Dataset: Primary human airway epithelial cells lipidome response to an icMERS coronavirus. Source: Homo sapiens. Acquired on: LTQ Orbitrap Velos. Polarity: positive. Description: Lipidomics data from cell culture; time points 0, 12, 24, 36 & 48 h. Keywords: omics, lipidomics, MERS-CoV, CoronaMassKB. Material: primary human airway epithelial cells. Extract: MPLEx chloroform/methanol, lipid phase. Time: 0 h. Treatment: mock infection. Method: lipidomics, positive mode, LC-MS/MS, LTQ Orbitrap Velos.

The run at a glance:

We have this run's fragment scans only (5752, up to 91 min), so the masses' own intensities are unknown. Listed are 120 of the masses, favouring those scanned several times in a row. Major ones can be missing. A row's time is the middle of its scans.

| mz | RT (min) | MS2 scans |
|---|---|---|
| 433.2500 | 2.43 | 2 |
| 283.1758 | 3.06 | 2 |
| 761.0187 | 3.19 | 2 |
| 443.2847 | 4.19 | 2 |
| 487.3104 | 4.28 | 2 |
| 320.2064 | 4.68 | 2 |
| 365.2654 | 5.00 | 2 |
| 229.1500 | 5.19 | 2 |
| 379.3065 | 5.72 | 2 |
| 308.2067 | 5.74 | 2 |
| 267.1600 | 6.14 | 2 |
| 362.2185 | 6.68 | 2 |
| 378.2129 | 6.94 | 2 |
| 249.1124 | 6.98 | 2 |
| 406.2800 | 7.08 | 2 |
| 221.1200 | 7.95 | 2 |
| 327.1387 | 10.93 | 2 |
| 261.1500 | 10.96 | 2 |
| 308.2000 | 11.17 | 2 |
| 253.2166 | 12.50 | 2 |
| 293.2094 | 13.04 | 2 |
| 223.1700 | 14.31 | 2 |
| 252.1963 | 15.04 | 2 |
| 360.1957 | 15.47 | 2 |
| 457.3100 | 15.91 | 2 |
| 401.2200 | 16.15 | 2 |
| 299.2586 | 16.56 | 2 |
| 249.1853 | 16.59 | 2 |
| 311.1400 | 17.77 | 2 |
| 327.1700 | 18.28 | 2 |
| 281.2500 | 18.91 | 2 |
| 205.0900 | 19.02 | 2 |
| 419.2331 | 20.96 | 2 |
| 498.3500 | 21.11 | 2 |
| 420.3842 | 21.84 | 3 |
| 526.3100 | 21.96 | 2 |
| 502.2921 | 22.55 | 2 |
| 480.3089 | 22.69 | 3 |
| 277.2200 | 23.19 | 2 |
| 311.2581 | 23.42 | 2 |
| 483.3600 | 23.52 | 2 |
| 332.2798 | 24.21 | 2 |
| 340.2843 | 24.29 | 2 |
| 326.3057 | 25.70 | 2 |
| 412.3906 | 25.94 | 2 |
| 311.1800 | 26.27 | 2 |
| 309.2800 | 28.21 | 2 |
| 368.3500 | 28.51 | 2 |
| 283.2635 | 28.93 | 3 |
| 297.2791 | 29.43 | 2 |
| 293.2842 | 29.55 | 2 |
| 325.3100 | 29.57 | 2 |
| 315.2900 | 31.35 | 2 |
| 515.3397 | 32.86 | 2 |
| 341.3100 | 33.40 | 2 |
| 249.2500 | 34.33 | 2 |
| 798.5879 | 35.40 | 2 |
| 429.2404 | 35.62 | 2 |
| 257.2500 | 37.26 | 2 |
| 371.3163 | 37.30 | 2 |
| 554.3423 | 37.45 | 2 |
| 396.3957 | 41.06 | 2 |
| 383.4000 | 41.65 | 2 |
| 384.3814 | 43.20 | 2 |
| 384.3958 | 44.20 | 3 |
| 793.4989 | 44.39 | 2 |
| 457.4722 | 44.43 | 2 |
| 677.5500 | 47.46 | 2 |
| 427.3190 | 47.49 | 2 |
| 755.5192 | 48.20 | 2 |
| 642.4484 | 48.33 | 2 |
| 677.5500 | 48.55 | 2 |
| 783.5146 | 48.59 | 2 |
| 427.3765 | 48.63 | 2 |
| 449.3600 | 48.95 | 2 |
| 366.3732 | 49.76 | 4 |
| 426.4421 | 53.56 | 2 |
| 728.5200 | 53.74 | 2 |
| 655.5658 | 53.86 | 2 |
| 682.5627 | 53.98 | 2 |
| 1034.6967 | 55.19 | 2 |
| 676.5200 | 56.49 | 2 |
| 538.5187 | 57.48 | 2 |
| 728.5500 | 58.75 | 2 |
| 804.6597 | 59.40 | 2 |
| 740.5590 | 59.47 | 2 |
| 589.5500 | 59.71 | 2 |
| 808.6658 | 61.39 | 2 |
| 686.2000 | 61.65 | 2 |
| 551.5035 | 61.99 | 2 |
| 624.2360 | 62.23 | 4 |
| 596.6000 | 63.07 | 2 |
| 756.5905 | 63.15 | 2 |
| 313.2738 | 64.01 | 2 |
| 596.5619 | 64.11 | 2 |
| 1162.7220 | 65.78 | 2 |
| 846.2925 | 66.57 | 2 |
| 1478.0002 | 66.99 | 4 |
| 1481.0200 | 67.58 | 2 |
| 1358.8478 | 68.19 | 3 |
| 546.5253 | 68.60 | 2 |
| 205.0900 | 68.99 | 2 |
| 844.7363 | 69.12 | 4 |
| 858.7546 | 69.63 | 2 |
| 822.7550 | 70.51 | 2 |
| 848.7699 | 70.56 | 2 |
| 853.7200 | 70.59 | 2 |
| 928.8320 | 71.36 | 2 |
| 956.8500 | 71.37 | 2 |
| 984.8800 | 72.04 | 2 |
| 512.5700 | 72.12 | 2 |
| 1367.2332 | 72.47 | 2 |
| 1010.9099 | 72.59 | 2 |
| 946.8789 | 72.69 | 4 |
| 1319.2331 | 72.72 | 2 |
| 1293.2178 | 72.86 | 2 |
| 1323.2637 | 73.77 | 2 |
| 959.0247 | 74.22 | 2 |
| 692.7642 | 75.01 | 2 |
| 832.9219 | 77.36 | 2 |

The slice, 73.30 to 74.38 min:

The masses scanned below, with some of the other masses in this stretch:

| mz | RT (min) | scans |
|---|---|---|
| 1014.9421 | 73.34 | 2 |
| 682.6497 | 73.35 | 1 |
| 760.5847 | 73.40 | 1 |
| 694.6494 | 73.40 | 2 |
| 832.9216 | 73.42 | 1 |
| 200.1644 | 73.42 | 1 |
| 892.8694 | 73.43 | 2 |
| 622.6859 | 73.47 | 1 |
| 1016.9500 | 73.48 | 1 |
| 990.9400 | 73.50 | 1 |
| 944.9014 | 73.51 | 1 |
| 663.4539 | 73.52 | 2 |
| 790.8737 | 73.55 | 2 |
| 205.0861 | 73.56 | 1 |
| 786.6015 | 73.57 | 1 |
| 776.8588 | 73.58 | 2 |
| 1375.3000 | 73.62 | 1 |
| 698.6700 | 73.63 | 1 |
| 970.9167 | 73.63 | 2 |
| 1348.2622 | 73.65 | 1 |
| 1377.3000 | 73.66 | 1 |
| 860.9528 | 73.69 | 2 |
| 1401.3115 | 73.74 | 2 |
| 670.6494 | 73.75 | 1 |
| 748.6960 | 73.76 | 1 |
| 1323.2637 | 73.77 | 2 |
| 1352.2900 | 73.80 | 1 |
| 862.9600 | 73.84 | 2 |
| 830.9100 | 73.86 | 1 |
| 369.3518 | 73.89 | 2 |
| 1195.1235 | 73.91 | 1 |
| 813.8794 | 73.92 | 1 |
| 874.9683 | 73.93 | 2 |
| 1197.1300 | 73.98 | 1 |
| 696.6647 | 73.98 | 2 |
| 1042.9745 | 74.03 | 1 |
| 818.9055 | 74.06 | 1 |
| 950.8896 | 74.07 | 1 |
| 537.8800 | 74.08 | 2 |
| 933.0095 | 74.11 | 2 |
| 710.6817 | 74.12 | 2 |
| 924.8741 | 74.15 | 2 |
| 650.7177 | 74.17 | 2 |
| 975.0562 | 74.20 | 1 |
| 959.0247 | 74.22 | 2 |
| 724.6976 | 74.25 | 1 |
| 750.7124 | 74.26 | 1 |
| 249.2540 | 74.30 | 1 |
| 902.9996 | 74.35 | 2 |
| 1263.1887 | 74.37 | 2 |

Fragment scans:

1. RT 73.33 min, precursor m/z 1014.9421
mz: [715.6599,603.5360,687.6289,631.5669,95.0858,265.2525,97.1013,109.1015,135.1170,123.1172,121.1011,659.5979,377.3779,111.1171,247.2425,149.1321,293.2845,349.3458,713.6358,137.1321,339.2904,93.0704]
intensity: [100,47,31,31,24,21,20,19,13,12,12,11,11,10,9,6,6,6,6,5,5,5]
Lipid: TG 62:3 (C65H120O6, [M+NH4]+).
Annotated peaks: m/z 93.0704 C7H9+ | m/z 95.0858 C7H11+ | m/z 97.1013 C7H13+ | m/z 109.1015 C8H13+ | m/z 111.1171 C8H15+ | m/z 121.1011 C9H13+ | m/z 123.1172 C9H15+ | m/z 135.1170 C10H15+ | m/z 137.1321 C10H17+ | m/z 149.1321 C11H17+ | m/z 247.2425 C18H31+ | m/z 265.2525 C18H33O+ | m/z 293.2845 C20H37O+ | m/z 339.2904 C21H39O3+ | m/z 349.3458 C24H45O+ | m/z 377.3779 C26H49O+ | m/z 603.5360 C39H71O4+ | m/z 631.5669 C41H75O4+ | m/z 659.5979 C43H79O4+ | m/z 687.6289 C45H83O4+ | m/z 715.6599 C47H87O4+

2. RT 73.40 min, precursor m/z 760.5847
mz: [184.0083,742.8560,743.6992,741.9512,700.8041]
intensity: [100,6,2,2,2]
Ion formula C42H83NO8P+; adduct and structure open. A better scan would help confirm this.

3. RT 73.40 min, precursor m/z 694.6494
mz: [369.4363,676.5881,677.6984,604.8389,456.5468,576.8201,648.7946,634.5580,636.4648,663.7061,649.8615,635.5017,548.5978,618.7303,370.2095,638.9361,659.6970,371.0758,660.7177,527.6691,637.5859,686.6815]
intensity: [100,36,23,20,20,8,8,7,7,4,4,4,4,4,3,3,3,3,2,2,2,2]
Likely inorganic or metal-containing ion. Confidence 0.65.

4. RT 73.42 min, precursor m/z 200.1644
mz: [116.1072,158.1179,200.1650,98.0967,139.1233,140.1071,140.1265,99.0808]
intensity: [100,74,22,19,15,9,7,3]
Ion C11H22NO2+, likely [M+H]+ of C11H21NO2; structure open. Confidence 0.74.
Annotated peaks: m/z 98.0967 C6H12N+ | m/z 116.1072 C6H14NO+ (loss of C5H8O) | m/z 140.1071 C8H14NO+ (loss of C3H8O) | m/z 158.1179 C8H16NO2+ (loss of C3H6) | m/z 200.1650 C11H22NO2+ (precursor)

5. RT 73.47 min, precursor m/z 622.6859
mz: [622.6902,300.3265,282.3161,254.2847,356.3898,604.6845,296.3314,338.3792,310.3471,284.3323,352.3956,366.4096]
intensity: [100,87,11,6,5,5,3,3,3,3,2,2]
Tentative composition C42H88NO+. Confidence 0.67.
Annotated peaks: m/z 254.2847 C17H36N+ | m/z 282.3161 C19H40N+ | m/z 300.3265 C19H42NO+ | m/z 356.3898 C23H50NO+ | m/z 622.6902 C42H88NO+ (precursor)

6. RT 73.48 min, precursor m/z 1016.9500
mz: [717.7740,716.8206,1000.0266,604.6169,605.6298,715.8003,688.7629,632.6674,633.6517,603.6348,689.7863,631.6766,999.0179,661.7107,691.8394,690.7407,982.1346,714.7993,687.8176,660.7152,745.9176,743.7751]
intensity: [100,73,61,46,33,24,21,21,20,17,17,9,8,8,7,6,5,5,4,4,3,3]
Tentative composition C65H124NO6+. What was isolated is the M+2 isotope of that ion.

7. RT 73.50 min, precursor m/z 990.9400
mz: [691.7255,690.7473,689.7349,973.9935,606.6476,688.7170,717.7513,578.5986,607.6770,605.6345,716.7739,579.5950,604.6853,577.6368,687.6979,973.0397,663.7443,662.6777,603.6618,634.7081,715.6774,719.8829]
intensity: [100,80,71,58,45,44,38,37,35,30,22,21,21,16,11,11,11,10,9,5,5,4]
Tentative composition C63H124NO6+.

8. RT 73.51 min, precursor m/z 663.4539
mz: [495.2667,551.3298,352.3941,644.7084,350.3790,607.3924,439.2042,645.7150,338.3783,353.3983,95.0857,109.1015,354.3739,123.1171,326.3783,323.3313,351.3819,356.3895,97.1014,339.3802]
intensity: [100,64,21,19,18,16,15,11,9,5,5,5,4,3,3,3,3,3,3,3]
[M+H]+ of C42H63O4P, probably Tris(2,4-di-tert-butylphenyl)phosphate, CC(C)(C)c1ccc(OP(=O)(Oc2ccc(C(C)(C)C)cc2C(C)(C)C)Oc2ccc(C(C)(C)C)cc2C(C)(C)C)c(C(C)(C)C)c1. Confidence 0.76. Class: Organic phosphoric acids and derivatives.
Annotated peaks: m/z 95.0857 C7H11+ | m/z 109.1015 C8H13+ | m/z 439.2042 C26H32O4P+ | m/z 495.2667 C30H40O4P+ | m/z 551.3298 C34H48O4P+ | m/z 607.3924 C38H56O4P+ (loss of C4H8)
Ranked candidates for C42H63O4P [M+H]+: Tris(2,4-di-tert-butylphenyl)phosphate, CC(C)(C)c1ccc(OP(=O)(Oc2ccc(C(C)(C)C)cc2C(C)(C)C)Oc2ccc(C(C)(C)C)cc2C(C)(C)C)c(C(C)(C)C)c1: 0.76 | tris(3,5-ditert-butylphenyl) phosphate, CC(C)(C)c1cc(OP(=O)(Oc2cc(C(C)(C)C)cc(C(C)(C)C)c2)Oc2cc(C(C)(C)C)cc(C(C)(C)C)c2)cc(C(C)(C)C)c1: 0.04 | none of these: 0.20

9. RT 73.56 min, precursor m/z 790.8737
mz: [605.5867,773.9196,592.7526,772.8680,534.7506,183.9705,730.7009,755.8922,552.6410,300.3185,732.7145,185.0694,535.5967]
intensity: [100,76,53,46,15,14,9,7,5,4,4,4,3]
Tentative composition C54H112NO+. A better scan would help confirm this.

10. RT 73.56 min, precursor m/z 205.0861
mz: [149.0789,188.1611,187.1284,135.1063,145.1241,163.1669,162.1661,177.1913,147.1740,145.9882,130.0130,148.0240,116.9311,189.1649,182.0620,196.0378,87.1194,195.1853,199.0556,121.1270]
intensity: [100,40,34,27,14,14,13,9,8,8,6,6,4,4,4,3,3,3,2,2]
Ion formula C12H13O3+; adduct and structure open. A better scan would help confirm this. Much of the strong signal is not assigned to this ion.

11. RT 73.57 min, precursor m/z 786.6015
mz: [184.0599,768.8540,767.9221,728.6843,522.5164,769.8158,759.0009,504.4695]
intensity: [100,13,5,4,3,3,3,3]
Ion formula C44H85NO8P+; adduct and structure open. Confidence 0.93.
Annotated peaks: m/z 184.0599 C8H10NO4+

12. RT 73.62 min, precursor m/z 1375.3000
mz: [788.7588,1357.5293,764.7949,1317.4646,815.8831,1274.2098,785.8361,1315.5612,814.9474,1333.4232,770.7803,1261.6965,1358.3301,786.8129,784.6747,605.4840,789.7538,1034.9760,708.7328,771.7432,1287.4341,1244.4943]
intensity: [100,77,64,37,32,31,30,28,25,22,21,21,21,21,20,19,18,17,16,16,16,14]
Tentative composition C94H168NO4+. This ion alone may not settle the call. Much of the strong signal is not assigned to this ion.

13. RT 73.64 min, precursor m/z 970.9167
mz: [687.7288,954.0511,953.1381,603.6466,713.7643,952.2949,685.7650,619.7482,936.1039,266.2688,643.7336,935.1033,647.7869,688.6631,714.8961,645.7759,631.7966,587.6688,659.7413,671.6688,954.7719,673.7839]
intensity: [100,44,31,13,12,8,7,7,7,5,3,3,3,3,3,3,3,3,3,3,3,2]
Tentative composition C63H120NO5+. Confidence 0.58.
Annotated peaks: m/z 603.6466 C42H83O+
Ranked candidates: CCCCCCCCC=CCCCCCCCC(=O)OCCCCCCCCCCCCCCC=CCCCCCCCCCCCCCCC(=O)NC(CO)C(O)C=CCCCCCCCCC as [M+H]+: 0.05 | CCCCCC=CCC=CCCCCCCCC(=O)OCCCCCCCCCCCCCCCCCCCCCCCCCCC(=O)NC(CO)C(O)C(O)CCCCCCCCCCCCCC as [M+H-H2O]+: 0.03 | CCCCCCCCC=CCCCCCCCC(=O)OCCCCCCCCCCCC=CCCCCCCCC(=O)NC(CO)C(O)C=CCCCCCCCCCCCCCCCCCCC as [M+H]+: 0.03 | CCCCCCCCC=CCCCCCCCC(=O)OCCCCCCC=CCCCCCCCCCC(=O)NC(CO)C(O)C=CCCCCCCCCCCCCCCCCCCCCCC as [M+H]+: 0.03 | none of these: 0.86

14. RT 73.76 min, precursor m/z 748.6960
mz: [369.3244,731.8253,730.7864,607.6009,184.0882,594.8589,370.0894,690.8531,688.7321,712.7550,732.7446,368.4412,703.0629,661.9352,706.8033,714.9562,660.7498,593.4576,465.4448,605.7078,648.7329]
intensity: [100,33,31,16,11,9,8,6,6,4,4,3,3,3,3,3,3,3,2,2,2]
Tentative composition C51H90NO2+. A better scan would help confirm this.

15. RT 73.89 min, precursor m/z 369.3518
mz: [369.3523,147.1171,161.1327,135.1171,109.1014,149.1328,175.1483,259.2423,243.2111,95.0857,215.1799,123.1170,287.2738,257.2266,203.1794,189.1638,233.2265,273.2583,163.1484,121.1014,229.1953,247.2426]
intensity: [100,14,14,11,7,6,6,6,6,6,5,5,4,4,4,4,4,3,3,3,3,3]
Ion formula C27H45+; adduct and structure open. Confidence 1.00. Class: Steroids and steroid derivatives.
Annotated peaks: m/z 95.0857 C7H11+ | m/z 109.1014 C8H13+ | m/z 121.1014 C9H13+ | m/z 123.1170 C9H15+ | m/z 135.1171 C10H15+ | m/z 147.1171 C11H15+ | m/z 149.1328 C11H17+ | m/z 161.1327 C12H17+ | m/z 163.1484 C12H19+ | m/z 175.1483 C13H19+ | m/z 189.1638 C14H21+ | m/z 203.1794 C15H23+ | m/z 215.1799 C16H23+ | m/z 229.1953 C17H25+ | m/z 233.2265 C17H29+ | m/z 243.2111 C18H27+ | m/z 247.2426 C18H31+ | m/z 257.2266 C19H29+ | m/z 259.2423 C19H31+ | m/z 273.2583 C20H33+ (loss of C7H12) | m/z 287.2738 C21H35+ (loss of C6H10) | m/z 369.3523 C27H45+ (precursor)

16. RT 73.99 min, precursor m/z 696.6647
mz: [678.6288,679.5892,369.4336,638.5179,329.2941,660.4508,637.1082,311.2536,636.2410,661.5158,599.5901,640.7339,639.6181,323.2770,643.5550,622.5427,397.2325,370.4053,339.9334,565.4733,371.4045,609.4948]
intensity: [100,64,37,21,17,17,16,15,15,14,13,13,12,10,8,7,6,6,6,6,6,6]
Tentative composition C47H86NO2+.

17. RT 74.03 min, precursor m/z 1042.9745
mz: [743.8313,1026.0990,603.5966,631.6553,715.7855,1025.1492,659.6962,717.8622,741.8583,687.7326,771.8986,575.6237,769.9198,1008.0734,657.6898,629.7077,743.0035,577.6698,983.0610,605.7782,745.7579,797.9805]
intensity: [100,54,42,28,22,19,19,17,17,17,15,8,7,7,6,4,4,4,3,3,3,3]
Tentative composition C67H128NO6+.

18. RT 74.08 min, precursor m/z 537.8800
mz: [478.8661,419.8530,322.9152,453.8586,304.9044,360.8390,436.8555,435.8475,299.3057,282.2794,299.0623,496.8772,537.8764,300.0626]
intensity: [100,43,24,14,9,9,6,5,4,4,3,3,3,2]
Likely inorganic or metal-containing ion. Confidence 0.80.

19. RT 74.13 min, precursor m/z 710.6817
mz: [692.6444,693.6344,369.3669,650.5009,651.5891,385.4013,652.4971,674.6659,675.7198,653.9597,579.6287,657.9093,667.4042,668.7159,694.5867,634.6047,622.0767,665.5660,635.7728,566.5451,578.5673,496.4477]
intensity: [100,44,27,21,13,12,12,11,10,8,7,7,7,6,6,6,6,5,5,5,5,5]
Tentative composition C48H88NO2+.

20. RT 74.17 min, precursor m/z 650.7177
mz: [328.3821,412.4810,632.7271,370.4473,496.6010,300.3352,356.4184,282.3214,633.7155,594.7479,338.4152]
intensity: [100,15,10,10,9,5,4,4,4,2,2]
Tentative composition C44H92NO+. A better scan would help confirm this. Much of the strong signal is not assigned to this ion.

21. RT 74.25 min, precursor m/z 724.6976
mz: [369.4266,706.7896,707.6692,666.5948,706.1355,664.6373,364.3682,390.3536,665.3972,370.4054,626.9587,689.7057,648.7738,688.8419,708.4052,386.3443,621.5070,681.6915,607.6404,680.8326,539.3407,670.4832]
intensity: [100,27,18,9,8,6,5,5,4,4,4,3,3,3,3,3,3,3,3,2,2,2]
Ion C49H90NO2+, likely [M+NH4]+ of C49H86O2; structure open. Much of the strong signal is not assigned to this ion.

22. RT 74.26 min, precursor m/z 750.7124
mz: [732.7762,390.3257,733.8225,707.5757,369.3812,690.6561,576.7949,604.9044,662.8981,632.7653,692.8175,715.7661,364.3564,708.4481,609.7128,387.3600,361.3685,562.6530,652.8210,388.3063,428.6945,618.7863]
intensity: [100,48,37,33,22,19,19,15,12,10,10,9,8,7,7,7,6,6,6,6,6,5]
Tentative composition C51H92NO2+.

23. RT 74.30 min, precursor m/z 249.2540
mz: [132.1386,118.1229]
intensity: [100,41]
Low-mass fragments fit 132.1386 C7H18NO+, 118.1229 C6H16NO+.

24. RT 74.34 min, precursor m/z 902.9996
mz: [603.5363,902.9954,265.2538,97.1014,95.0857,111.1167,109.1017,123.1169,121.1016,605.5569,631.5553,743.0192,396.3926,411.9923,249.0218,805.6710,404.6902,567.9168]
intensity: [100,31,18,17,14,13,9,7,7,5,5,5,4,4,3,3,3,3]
Low-mass fragments fit 123.1169 C9H15+, 121.1016 C9H13+, 111.1167 C8H15+, 109.1017 C8H13+, 97.1014 C7H13+, 95.0857 C7H11+.

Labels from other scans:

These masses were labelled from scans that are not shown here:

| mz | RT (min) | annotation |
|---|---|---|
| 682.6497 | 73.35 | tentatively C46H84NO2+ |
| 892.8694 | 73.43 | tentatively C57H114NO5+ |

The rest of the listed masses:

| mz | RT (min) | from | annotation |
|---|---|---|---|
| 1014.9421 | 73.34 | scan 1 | TG 62:3, C65H120O6 [M+NH4]+ |
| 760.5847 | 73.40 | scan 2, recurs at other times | probably C42H83NO8P+ (perhaps background, or a peak's tail) |
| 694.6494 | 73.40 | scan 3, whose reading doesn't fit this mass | unlabelled |
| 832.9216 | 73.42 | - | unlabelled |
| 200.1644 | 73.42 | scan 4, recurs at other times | probably C11H21NO2 [M+H]+ (perhaps background, or a peak's tail) |
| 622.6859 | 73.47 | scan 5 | tentatively C42H88NO+ |
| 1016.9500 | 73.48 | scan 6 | perhaps an isotope peak of C65H124NO6+ |
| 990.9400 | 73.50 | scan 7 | tentatively C63H124NO6+ |
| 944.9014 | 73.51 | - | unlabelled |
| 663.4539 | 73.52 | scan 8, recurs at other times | likely Tris(2,4-di-tert-butylphenyl)phosphate, C42H63O4P [M+H]+, usually a lab contaminant (perhaps background, or a peak's tail) |
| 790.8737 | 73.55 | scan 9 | tentatively C54H112NO+ |
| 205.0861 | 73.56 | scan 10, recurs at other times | probably C12H13O3+ (the spectrum may be mixed) (perhaps background, or a peak's tail) |
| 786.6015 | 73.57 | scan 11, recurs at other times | C44H85NO8P+ (perhaps background, or a peak's tail) |
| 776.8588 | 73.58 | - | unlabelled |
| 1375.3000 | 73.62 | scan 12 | tentatively C94H168NO4+ (the spectrum may be mixed) |
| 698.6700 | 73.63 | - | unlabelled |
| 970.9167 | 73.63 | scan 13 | tentatively C63H120NO5+ |
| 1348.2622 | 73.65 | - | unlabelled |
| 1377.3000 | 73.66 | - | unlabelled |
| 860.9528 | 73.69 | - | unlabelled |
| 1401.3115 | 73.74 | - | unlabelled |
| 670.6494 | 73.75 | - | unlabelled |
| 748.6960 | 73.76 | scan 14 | tentatively C51H90NO2+ |
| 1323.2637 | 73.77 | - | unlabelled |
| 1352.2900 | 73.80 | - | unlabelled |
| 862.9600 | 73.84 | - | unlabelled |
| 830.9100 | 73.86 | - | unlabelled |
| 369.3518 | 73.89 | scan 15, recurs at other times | C27H45+ (perhaps background, or a peak's tail) |
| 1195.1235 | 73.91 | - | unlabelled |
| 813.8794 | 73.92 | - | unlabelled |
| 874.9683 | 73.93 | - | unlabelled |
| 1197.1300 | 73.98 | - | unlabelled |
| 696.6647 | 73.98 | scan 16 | tentatively C47H86NO2+ |
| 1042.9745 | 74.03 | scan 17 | tentatively C67H128NO6+ |
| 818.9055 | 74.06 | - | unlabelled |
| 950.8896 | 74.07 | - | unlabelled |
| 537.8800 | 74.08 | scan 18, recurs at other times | probably an inorganic or metal-containing ion (perhaps background, or a peak's tail) |
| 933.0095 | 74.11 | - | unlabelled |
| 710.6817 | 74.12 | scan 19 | tentatively C48H88NO2+ |
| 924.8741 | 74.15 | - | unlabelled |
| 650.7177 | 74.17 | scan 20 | tentatively C44H92NO+ (the spectrum may be mixed) |
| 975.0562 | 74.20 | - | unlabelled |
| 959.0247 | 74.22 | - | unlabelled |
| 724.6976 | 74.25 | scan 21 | probably C49H86O2 [M+NH4]+ (the spectrum may be mixed) |
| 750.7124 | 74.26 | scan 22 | tentatively C51H92NO2+ |
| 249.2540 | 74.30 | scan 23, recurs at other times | unlabelled (perhaps background, or a peak's tail) |
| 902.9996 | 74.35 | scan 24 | unlabelled |
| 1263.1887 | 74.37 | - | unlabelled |